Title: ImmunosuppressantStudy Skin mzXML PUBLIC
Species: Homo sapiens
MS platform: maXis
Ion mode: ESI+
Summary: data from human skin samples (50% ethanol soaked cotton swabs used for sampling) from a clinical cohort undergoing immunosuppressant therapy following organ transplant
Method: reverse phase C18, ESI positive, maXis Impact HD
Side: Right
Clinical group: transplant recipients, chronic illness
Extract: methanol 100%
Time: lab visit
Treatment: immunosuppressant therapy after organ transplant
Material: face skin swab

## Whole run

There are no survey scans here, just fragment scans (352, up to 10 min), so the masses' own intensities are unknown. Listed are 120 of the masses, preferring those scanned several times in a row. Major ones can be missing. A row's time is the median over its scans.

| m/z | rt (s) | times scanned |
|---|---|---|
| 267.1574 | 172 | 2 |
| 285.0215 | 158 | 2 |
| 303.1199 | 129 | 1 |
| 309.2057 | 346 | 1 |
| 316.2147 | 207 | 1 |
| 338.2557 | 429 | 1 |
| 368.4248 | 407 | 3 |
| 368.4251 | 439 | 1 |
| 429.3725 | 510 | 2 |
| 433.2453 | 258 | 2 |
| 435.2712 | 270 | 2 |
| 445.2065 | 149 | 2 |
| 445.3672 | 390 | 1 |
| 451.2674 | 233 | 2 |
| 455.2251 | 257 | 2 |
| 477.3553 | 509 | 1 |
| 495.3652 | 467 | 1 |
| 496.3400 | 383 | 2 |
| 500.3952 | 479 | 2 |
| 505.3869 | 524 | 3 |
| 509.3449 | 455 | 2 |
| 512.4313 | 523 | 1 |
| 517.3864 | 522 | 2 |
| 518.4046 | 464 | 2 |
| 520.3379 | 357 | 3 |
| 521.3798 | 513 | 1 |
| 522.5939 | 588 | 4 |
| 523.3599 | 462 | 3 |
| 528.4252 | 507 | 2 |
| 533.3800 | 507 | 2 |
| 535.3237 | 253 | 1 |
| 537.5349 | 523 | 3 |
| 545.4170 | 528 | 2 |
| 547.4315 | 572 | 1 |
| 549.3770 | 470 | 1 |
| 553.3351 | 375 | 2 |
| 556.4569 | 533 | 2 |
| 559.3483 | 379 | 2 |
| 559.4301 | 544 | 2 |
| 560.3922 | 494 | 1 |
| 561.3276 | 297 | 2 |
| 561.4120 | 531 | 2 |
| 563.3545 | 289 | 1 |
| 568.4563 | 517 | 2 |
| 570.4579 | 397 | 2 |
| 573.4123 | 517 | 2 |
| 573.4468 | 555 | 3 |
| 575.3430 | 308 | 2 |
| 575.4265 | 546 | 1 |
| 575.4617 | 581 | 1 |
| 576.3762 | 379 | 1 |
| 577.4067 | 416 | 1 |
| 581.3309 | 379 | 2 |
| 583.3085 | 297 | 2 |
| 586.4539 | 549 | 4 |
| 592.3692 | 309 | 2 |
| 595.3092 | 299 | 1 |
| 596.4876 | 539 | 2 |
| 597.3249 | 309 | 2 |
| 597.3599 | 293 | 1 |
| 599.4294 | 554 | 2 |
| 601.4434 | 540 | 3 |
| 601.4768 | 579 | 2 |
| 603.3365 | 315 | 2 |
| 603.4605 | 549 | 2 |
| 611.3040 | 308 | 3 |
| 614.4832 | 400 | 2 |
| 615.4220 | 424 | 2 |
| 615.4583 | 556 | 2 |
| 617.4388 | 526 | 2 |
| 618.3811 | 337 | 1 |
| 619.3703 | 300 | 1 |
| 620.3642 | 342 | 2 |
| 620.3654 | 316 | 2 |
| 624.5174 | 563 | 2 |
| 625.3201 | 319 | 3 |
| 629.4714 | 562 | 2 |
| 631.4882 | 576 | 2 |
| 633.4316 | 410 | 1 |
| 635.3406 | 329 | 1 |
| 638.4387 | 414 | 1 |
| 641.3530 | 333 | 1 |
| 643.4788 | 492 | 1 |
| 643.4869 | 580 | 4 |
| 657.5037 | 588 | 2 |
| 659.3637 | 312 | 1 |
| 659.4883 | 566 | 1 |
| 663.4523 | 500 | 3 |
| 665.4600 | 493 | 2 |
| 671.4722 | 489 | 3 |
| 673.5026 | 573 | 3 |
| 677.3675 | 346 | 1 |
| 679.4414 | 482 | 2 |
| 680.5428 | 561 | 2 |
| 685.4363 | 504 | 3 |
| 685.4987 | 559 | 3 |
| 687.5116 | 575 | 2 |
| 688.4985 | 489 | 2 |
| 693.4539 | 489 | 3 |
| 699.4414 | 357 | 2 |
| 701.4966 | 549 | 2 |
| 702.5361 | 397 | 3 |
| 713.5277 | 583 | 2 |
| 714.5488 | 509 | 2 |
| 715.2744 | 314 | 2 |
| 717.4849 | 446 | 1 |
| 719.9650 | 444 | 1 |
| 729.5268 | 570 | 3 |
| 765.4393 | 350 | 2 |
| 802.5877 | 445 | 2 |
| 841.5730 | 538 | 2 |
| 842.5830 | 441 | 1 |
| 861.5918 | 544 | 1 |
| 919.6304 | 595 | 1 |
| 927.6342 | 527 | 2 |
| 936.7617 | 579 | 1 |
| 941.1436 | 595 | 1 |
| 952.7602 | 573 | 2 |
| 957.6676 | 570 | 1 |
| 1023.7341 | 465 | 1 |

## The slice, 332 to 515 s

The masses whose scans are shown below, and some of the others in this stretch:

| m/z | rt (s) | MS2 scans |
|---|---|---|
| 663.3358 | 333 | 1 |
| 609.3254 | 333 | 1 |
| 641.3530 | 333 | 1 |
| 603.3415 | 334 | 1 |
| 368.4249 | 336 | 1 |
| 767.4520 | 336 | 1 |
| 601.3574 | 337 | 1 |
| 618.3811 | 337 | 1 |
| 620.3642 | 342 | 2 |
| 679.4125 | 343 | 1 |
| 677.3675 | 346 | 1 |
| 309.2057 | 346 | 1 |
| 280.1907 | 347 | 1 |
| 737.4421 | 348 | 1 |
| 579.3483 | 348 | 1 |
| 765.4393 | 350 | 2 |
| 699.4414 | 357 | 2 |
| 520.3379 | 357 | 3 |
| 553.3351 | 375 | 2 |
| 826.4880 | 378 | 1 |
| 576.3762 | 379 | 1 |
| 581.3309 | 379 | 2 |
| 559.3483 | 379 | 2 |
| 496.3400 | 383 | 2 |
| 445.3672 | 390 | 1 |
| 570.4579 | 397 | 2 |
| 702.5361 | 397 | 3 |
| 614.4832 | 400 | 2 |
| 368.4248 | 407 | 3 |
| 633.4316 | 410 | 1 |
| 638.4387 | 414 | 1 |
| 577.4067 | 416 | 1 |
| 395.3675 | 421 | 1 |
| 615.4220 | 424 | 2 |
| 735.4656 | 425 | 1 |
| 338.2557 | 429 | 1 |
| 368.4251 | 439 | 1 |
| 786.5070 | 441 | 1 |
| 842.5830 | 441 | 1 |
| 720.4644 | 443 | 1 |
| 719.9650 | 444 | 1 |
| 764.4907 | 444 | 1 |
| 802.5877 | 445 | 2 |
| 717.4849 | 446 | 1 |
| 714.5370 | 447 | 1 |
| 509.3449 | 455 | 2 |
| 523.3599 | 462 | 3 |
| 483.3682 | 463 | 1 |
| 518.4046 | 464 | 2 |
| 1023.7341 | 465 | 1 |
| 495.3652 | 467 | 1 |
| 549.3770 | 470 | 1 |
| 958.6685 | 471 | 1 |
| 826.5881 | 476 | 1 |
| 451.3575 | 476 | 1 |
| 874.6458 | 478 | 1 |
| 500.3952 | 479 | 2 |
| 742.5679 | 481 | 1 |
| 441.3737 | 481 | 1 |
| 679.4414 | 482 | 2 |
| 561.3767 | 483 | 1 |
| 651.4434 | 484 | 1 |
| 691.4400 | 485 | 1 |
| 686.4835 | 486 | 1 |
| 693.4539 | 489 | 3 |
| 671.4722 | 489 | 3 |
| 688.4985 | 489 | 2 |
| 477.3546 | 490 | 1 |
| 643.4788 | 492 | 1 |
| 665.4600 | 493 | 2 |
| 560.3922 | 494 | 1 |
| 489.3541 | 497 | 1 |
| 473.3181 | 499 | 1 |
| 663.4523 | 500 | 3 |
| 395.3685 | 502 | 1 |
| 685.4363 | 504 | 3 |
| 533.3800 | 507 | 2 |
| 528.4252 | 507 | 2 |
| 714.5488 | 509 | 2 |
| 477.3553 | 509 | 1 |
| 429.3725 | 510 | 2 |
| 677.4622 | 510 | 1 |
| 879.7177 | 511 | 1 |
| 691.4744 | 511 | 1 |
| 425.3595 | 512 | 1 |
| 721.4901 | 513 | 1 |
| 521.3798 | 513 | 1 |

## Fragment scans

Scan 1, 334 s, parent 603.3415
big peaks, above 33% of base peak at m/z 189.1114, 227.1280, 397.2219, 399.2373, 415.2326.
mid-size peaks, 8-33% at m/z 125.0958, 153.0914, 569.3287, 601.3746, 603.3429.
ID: No confident formula. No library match.

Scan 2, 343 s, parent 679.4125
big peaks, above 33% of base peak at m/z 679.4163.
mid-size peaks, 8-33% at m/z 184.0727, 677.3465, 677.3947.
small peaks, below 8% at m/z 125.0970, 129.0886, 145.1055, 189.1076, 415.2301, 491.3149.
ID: Low-mass fragments fit 125.0970 C8H13O+. No confident formula. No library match.

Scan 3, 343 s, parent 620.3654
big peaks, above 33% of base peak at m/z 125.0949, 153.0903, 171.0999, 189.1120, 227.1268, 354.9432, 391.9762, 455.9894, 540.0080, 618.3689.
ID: Fragments: 227.1268 C12H19O4+, 189.1120 C9H17O4+, 153.0903 C9H13O2+. Best ion formula, uncertain: C30H54NO12+.

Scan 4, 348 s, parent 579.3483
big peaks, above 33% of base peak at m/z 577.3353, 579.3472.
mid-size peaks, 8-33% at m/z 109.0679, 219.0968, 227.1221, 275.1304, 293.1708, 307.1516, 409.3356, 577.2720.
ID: No confident formula. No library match.

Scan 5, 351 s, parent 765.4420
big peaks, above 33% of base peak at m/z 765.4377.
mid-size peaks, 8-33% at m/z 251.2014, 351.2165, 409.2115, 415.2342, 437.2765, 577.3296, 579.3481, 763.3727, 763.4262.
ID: Fragments: 437.2765 C21H41O9+, 415.2342 C21H35O8+, 351.2165 C20H31O5+, 251.2014 C16H27O2+. Best ion formula, uncertain: C41H65O13+.

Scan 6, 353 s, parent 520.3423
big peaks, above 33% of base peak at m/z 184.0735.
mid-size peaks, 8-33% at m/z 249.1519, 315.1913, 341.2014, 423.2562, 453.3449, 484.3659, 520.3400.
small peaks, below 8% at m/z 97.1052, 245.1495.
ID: Likely formula C26H50NO7P ([M+H]+, ion C26H51NO7P+). Estimated probability 0.77. Likely class: Glycerophospholipids. A better scan would help confirm this.

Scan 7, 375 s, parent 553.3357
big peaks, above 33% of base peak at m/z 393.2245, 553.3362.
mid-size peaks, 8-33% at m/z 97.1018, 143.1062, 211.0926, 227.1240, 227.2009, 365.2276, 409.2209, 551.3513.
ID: Best ion formula, uncertain: C28H50NaO9+.

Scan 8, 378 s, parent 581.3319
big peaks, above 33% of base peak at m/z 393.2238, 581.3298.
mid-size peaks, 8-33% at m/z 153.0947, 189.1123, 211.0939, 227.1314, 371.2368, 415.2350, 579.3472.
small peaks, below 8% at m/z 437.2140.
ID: Best ion formula, uncertain: C29H50NaO10+.

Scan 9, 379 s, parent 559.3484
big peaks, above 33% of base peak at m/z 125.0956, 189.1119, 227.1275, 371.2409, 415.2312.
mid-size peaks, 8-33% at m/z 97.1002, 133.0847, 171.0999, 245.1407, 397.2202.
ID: Best ion formula, uncertain: C29H51O10+.

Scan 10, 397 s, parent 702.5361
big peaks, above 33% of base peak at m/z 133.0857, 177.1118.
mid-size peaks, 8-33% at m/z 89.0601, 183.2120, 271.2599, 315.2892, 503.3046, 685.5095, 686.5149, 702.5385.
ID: Precursor loses NH3 to 685.5095. Likely formula C35H72O12 ([M+NH4]+, ion C35H76NO12+). Estimated probability 0.74. Likely class: Organooxygen compounds.
Possible structures for C35H72O12 [M+NH4]+ (probability):
  CCCCCCCCCCCCCOCCOCCOCCOCCOCCOCCOCCOCCOCCOCCOCCO, p=0.32
  CC(C)CCCCCCCCCCOCCOCCOCCOCCOCCOCCOCCOCCOCCOCCOCCO, p=0.06
  none of these, p=0.62

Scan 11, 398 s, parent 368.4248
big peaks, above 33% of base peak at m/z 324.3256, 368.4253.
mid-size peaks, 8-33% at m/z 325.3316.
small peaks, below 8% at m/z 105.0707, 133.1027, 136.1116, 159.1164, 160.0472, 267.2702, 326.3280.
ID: Best ion formula, uncertain: C25H54N+. A better scan would help confirm this.

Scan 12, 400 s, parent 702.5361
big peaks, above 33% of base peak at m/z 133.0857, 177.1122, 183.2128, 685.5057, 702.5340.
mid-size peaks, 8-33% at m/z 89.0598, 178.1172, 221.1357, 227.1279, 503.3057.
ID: Likely formula C35H72O12 ([M+NH4]+, ion C35H76NO12+). Estimated probability 0.74. Likely class: Organooxygen compounds.
Possible structures for C35H72O12 [M+NH4]+ (probability):
  CCCCCCCCCCCCCOCCOCCOCCOCCOCCOCCOCCOCCOCCOCCOCCO, p=0.22
  CC(C)CCCCCCCCCCOCCOCCOCCOCCOCCOCCOCCOCCOCCOCCOCCO, p=0.07
  none of these, p=0.71

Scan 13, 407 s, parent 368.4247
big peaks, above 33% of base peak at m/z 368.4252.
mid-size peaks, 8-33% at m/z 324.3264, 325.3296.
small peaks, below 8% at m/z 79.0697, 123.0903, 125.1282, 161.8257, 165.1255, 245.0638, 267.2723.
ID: Best ion formula, uncertain: C25H54N+. A better scan would help confirm this.

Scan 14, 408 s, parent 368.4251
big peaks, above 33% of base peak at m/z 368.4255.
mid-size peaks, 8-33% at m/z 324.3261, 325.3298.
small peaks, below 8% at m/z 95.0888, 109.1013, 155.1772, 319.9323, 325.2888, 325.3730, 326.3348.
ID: Best ion formula, uncertain: C25H54N+.

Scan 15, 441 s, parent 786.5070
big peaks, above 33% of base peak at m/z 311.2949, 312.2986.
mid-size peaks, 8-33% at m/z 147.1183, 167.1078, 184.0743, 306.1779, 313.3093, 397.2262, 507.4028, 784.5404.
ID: Low-mass fragments fit 167.1078 C10H15O2+. No confident formula. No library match.

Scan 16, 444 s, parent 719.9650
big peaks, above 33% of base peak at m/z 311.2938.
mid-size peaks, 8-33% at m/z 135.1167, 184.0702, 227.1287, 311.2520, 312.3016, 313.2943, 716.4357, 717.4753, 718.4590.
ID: Low-mass fragments fit 135.1167 C10H15+. No confident formula. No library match.

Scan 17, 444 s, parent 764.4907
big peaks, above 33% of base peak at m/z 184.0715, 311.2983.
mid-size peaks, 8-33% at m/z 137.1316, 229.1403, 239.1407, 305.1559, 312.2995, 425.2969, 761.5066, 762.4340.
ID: No confident formula. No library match.

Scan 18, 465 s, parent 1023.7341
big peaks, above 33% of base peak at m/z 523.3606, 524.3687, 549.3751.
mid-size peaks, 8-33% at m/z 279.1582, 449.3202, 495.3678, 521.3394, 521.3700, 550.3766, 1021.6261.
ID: Best ion formula, uncertain: C56H104NaO14+. A better scan would help confirm this. Much of the strong signal is not assigned to this ion.

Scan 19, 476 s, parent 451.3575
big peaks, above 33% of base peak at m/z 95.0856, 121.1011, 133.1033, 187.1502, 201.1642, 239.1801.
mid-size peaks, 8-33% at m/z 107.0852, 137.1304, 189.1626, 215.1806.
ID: [M+H-H2O]+ of C31H48O3; best candidate, uncertain: methyl betulonate, C=C(C)C1CCC2(C(=O)OC)CCC3(C)C(CCC4C5(C)CCC(=O)C(C)(C)C5CCC43C)C12. Estimated probability 0.70. Likely class: Prenol lipids.
Possible structures for C31H48O3 [M+H-H2O]+ (probability):
  methyl betulonate, C=C(C)C1CCC2(C(=O)OC)CCC3(C)C(CCC4C5(C)CCC(=O)C(C)(C)C5CCC43C)C12, p=0.70
  none of these, p=0.30

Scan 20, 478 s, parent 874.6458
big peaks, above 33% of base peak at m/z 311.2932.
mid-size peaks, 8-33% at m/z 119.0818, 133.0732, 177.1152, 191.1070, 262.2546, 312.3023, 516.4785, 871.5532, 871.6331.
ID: No confident formula. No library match.

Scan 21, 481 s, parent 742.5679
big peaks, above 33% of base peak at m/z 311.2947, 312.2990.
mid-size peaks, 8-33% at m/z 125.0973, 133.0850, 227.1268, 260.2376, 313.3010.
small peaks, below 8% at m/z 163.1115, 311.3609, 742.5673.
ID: Likely formula C38H76O12 ([M+NH4]+, ion C38H80NO12+). A better scan would help confirm this. Estimated probability 0.83.
Possible structures for C38H76O12 [M+NH4]+ (probability):
  CCCCCCCCCCCCCCCC(=O)OCCOCCOCCOCCOCCOCCOCCOCCOCCOCCOCC, p=0.22
  CCCCCCCCCCCCCCCCCC(=O)OCCOCCOCCOCCOCCOCCOCCOCCOCCOCCO, p=0.18
  none of these, p=0.60

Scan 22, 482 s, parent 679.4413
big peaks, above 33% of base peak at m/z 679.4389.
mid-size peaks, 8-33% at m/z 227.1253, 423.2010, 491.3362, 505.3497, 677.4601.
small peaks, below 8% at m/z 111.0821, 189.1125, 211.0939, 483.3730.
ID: Best ion formula, uncertain: C36H64NaO10+.

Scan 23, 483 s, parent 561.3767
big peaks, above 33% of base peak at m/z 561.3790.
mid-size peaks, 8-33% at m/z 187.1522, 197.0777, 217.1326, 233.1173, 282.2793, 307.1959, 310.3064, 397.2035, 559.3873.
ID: Best ion formula, uncertain: C31H54NaO7+. A better scan would help confirm this.

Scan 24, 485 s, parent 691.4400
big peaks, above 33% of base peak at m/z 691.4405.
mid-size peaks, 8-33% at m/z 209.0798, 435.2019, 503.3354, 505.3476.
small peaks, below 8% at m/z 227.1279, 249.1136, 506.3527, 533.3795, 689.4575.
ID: Best ion formula, uncertain: C37H64NaO10+.

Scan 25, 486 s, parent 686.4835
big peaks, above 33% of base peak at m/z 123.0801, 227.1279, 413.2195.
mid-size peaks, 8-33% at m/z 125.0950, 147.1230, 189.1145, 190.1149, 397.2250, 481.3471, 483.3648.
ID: Best ion formula, uncertain: C37H68NO10+. This ion alone may not settle the call. Estimated probability 0.81.

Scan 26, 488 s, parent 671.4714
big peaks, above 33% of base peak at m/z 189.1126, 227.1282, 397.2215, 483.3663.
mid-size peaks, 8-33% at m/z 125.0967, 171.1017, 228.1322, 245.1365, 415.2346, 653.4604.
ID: Precursor loses H2O to 653.4604. Best ion formula, uncertain: C37H67O10+.

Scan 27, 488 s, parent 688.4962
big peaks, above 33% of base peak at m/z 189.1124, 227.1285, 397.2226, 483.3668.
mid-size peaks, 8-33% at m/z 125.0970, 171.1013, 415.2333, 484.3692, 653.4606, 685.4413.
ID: Precursor loses H2O + NH3 to 653.4606. Best ion formula, uncertain: C37H70NO10+.

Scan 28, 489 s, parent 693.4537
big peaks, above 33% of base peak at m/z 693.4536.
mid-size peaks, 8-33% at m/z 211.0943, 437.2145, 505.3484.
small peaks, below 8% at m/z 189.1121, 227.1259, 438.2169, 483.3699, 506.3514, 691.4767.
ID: Peaks explained: 505.3484 C28H50NaO6+, 211.0943 C9H16NaO4+. Best ion formula, uncertain: C37H66NaO10+.

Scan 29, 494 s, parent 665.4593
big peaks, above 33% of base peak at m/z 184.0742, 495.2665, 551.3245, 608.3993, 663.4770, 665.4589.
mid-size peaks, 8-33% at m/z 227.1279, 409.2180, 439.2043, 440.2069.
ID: No confident formula. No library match.

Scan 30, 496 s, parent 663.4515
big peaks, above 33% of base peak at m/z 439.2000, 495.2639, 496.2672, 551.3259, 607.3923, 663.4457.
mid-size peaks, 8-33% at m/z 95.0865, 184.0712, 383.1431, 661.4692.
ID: Precursor loses C4H8 to 607.3923. Low-mass fragments fit 95.0865 C7H11+. No confident formula. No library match.

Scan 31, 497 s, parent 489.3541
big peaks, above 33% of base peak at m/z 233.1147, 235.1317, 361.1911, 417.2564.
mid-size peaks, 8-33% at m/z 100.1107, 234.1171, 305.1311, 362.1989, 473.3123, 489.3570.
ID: Best ion formula, uncertain: C28H50NaO5+. Much of the strong signal is not assigned to this ion.

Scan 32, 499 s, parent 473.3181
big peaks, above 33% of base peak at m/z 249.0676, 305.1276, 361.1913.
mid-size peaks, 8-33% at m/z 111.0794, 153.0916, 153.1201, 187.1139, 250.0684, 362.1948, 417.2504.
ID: Likely formula C29H45O3P ([M+H]+, ion C29H46O3P+). Estimated probability 0.86. Likely class: Benzene and substituted derivatives. A better scan would help confirm this.
Possible structures for C29H45O3P [M+H]+ (probability):
  bis(2,4-ditert-butylphenyl) methyl phosphite, COP(Oc1ccc(C(C)(C)C)cc1C(C)(C)C)Oc1ccc(C(C)(C)C)cc1C(C)(C)C, p=0.24
  CC(C)(C)c1ccc(OP(C)(=O)Oc2ccc(C(C)(C)C)cc2C(C)(C)C)c(C(C)(C)C)c1, p=0.07
  Cc1cc(C(C)(C)C)c(OP(O)Oc2ccc(C(C)(C)C)cc2C(C)(C)C)c(C(C)(C)C)c1, p=0.03
  none of these, p=0.66

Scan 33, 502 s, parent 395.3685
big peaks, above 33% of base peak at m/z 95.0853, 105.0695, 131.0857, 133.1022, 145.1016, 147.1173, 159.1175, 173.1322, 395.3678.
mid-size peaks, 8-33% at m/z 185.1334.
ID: Best ion formula, uncertain: C29H47+. Estimated probability 0.88.
Possible structures (probability):
  Ikshusterol, CCC(CCC(C)C1CCC2C3C(O)C=C4CC(O)CCC4(C)C3CCC12C)C(C)C as [M+H-2H2O]+, p=0.19
  Stigmast-4-ene-3,6-diol, CCC(CCC(C)C1CCC2C3CC(O)C4=CC(O)CCC4(C)C3CCC12C)C(C)C as [M+H-2H2O]+, p=0.04
  CCC(CCC(C)C1CCC2C3C=CC4=CC=CCC4(C)C3CCC12C)C(C)C as [M+H]+, p=0.04
  none of these, p=0.73

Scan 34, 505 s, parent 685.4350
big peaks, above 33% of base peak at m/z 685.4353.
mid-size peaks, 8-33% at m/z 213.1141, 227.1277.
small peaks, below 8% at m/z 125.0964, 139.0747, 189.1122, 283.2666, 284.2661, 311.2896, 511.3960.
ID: Composition C42H63NaO4P+; not identified further. This ion alone may not settle the call.

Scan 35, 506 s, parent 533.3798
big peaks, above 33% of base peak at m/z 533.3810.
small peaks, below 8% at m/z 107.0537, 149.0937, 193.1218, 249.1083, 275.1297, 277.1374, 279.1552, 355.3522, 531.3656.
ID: No confident formula. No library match.

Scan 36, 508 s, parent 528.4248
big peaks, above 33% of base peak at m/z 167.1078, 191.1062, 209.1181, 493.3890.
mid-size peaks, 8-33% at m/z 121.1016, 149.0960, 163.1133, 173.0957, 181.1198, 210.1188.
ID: Precursor loses H2O + NH3 to 493.3890. Fragment formulas: 493.3890 C30H53O5+, 209.1181 C12H17O3+, 191.1062 C12H15O2+, 167.1078 C10H15O2+. Likely formula C30H54O6 ([M+NH4]+, ion C30H58NO6+). Estimated probability 0.77.

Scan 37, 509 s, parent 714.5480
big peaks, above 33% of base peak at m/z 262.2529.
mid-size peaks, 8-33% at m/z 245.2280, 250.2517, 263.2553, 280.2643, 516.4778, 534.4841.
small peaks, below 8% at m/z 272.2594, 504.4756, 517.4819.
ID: Precursor loses C6H12O6 to 534.4841. Assigned ions: 516.4778 C34H62NO2+, 262.2529 C18H32N+, 250.2517 C17H32N+. Tentatively the lipid HexCer 34:2;O3 (C40H75NO9, [M+H]+). Estimated probability 0.52.

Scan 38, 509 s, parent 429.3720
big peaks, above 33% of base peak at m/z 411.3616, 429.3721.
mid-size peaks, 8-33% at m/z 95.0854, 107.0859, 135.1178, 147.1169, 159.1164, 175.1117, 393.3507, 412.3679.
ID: Precursor loses H2O to 411.3616, 2 H2O to 393.3507. [M+H]+ of C29H48O2; a weak lead is CCC(CCC(C)C1CCC2C3C(=O)C=C4CC(O)CCC4(C)C3CCC12C)C(C)C or something close to it. Estimated probability 0.50.
Possible structures for C29H48O2 [M+H]+ (probability):
  CCC(CCC(C)C1CCC2C3C(=O)C=C4CC(O)CCC4(C)C3CCC12C)C(C)C, p=0.24
  6alpha-hydroxystigmast-4-en-3-one, CCC(CCC(C)C1CCC2C3CC(O)C4=CC(=O)CCC4(C)C3CCC12C)C(C)C, p=0.10
  CCC(CCC(C)C1CCC2C3C(C=O)=C4CC(O)CCC4(C)C3CCC12C)C(C)C, p=0.05
  none of these, p=0.61

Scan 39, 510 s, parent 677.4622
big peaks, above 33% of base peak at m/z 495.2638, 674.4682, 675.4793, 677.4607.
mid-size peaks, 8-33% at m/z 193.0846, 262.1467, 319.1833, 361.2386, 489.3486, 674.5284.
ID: No confident formula. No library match.

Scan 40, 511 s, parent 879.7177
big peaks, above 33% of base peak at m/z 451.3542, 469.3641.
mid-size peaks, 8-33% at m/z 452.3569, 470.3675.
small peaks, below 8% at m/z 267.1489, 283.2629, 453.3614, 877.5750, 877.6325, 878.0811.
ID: Elutes with scan 38, and the two masses fit one molecule, C29H48O2, as [M+H]+ there and [2M+Na]+ here. That would make the ion C58H96NaO4+.

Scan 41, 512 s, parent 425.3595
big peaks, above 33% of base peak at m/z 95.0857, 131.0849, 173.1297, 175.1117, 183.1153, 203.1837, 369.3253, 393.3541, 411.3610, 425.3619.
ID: Best ion formula, uncertain: C24H50NaO4+. This ion alone may not settle the call.

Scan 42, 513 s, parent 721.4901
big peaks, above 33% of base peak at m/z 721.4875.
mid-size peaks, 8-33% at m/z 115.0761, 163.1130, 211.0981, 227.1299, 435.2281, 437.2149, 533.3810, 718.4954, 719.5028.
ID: Low-mass fragments fit 115.0761 C6H11O2+. No confident formula. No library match.

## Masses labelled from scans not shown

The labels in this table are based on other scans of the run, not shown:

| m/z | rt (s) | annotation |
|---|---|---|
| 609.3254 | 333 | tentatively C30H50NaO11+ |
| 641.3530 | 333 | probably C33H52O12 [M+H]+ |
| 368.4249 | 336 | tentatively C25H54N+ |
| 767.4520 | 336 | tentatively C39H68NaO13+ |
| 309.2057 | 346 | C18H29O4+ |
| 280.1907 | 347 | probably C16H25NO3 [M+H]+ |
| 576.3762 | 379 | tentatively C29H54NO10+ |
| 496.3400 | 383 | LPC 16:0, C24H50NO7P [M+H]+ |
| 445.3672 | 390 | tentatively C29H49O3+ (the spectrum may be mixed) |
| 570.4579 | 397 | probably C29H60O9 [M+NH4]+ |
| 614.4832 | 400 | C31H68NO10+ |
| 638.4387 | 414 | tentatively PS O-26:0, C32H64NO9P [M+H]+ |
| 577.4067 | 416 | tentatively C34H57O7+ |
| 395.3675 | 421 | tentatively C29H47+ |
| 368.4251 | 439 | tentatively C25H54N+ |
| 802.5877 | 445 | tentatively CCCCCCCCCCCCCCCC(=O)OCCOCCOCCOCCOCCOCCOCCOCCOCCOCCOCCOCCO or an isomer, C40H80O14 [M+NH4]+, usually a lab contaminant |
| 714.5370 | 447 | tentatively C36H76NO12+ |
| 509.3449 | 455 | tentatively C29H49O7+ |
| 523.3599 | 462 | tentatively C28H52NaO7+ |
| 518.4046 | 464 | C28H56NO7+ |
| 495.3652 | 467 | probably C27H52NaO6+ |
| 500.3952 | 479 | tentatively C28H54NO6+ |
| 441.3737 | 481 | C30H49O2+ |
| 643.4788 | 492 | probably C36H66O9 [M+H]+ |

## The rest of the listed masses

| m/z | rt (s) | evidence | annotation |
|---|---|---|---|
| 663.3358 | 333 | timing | probably [M+Na]+ of the molecule that gives 641.3530 (C33H52O12) |
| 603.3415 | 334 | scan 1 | unknown |
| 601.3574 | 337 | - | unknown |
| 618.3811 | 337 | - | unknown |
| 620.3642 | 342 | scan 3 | tentatively C30H54NO12+ |
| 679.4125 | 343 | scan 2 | unknown |
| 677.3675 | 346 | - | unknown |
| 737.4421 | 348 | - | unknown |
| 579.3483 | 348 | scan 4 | unknown |
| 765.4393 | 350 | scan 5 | tentatively C41H65O13+ |
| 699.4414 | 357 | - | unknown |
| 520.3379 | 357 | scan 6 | probably C26H50NO7P [M+H]+ |
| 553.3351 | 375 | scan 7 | tentatively C28H50NaO9+ |
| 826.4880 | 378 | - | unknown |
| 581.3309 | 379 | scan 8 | tentatively C29H50NaO10+ |
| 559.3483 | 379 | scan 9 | tentatively C29H51O10+ |
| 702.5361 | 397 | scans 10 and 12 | probably C35H72O12 [M+NH4]+ |
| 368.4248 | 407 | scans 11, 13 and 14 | tentatively C25H54N+ |
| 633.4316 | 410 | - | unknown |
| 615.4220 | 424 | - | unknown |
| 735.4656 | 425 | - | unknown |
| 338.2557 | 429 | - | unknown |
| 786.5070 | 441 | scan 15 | unknown |
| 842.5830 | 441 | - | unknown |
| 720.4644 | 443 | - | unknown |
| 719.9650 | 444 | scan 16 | unknown |
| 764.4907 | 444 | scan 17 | unknown |
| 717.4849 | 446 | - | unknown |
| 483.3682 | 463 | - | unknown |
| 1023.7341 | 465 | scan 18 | tentatively C56H104NaO14+ (the spectrum may be mixed) |
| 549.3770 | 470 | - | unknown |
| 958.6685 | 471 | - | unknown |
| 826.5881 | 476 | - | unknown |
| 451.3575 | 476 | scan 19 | tentatively methyl betulonate, C31H48O3 [M+H-H2O]+ |
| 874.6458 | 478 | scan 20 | unknown |
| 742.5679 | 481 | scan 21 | probably C38H76O12 [M+NH4]+ |
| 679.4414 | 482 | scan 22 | tentatively C36H64NaO10+ |
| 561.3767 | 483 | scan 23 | tentatively C31H54NaO7+ |
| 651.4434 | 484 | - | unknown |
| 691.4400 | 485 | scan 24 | tentatively C37H64NaO10+ |
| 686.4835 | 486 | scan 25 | tentatively C37H68NO10+ |
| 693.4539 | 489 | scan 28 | tentatively C37H66NaO10+ |
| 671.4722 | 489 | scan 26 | tentatively C37H67O10+ |
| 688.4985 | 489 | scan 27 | tentatively C37H70NO10+ |
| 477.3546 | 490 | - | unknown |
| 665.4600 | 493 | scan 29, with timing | probably [M+Na]+ of the molecule that gives 643.4788 (C36H66O9) |
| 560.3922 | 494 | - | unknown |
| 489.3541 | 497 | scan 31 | tentatively C28H50NaO5+ (the spectrum may be mixed) |
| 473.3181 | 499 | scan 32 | probably C29H45O3P [M+H]+ |
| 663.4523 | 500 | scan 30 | unknown |
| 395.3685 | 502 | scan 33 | tentatively C29H47+ |
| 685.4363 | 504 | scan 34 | probably C42H63NaO4P+ |
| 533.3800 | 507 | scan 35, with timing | probably [M+Na]+ of the molecule that gives 528.4252 (C30H54O6) |
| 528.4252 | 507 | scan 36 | probably C30H54O6 [M+NH4]+ |
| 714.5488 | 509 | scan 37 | tentatively HexCer 34:2;O3, C40H75NO9 [M+H]+ |
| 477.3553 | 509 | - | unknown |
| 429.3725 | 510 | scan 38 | tentatively CCC(CCC(C)C1CCC2C3C(=O)C=C4CC(O)CCC4(C)C3CCC12C)C(C)C or an isomer, C29H48O2 [M+H]+ |
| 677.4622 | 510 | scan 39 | unknown |
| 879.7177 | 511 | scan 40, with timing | probably [2M+Na]+ of the molecule that gives 429.3725 (C29H48O2) |
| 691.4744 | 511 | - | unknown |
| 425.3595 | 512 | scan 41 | tentatively C24H50NaO4+ |
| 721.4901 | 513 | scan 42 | unknown |
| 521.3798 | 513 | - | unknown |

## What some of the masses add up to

- At 333 s, 2 masses probably come from one molecule, C33H52O12: 641.3530 [M+H]+ and 663.3358 [M+Na]+.
- At 492 s, 2 masses probably come from one molecule, C36H66O9: 643.4788 [M+H]+ and 665.4600 [M+Na]+.
- At 507 s, 2 masses probably come from one molecule, C30H54O6: 528.4252 [M+NH4]+ and 533.3800 [M+Na]+.
- At 510 s, 2 masses probably come from one molecule, tentatively CCC(CCC(C)C1CCC2C3C(=O)C=C4CC(O)CCC4(C)C3CCC12C)C(C)C or an isomer (C29H48O2): 429.3725 [M+H]+ and 879.7177 [2M+Na]+.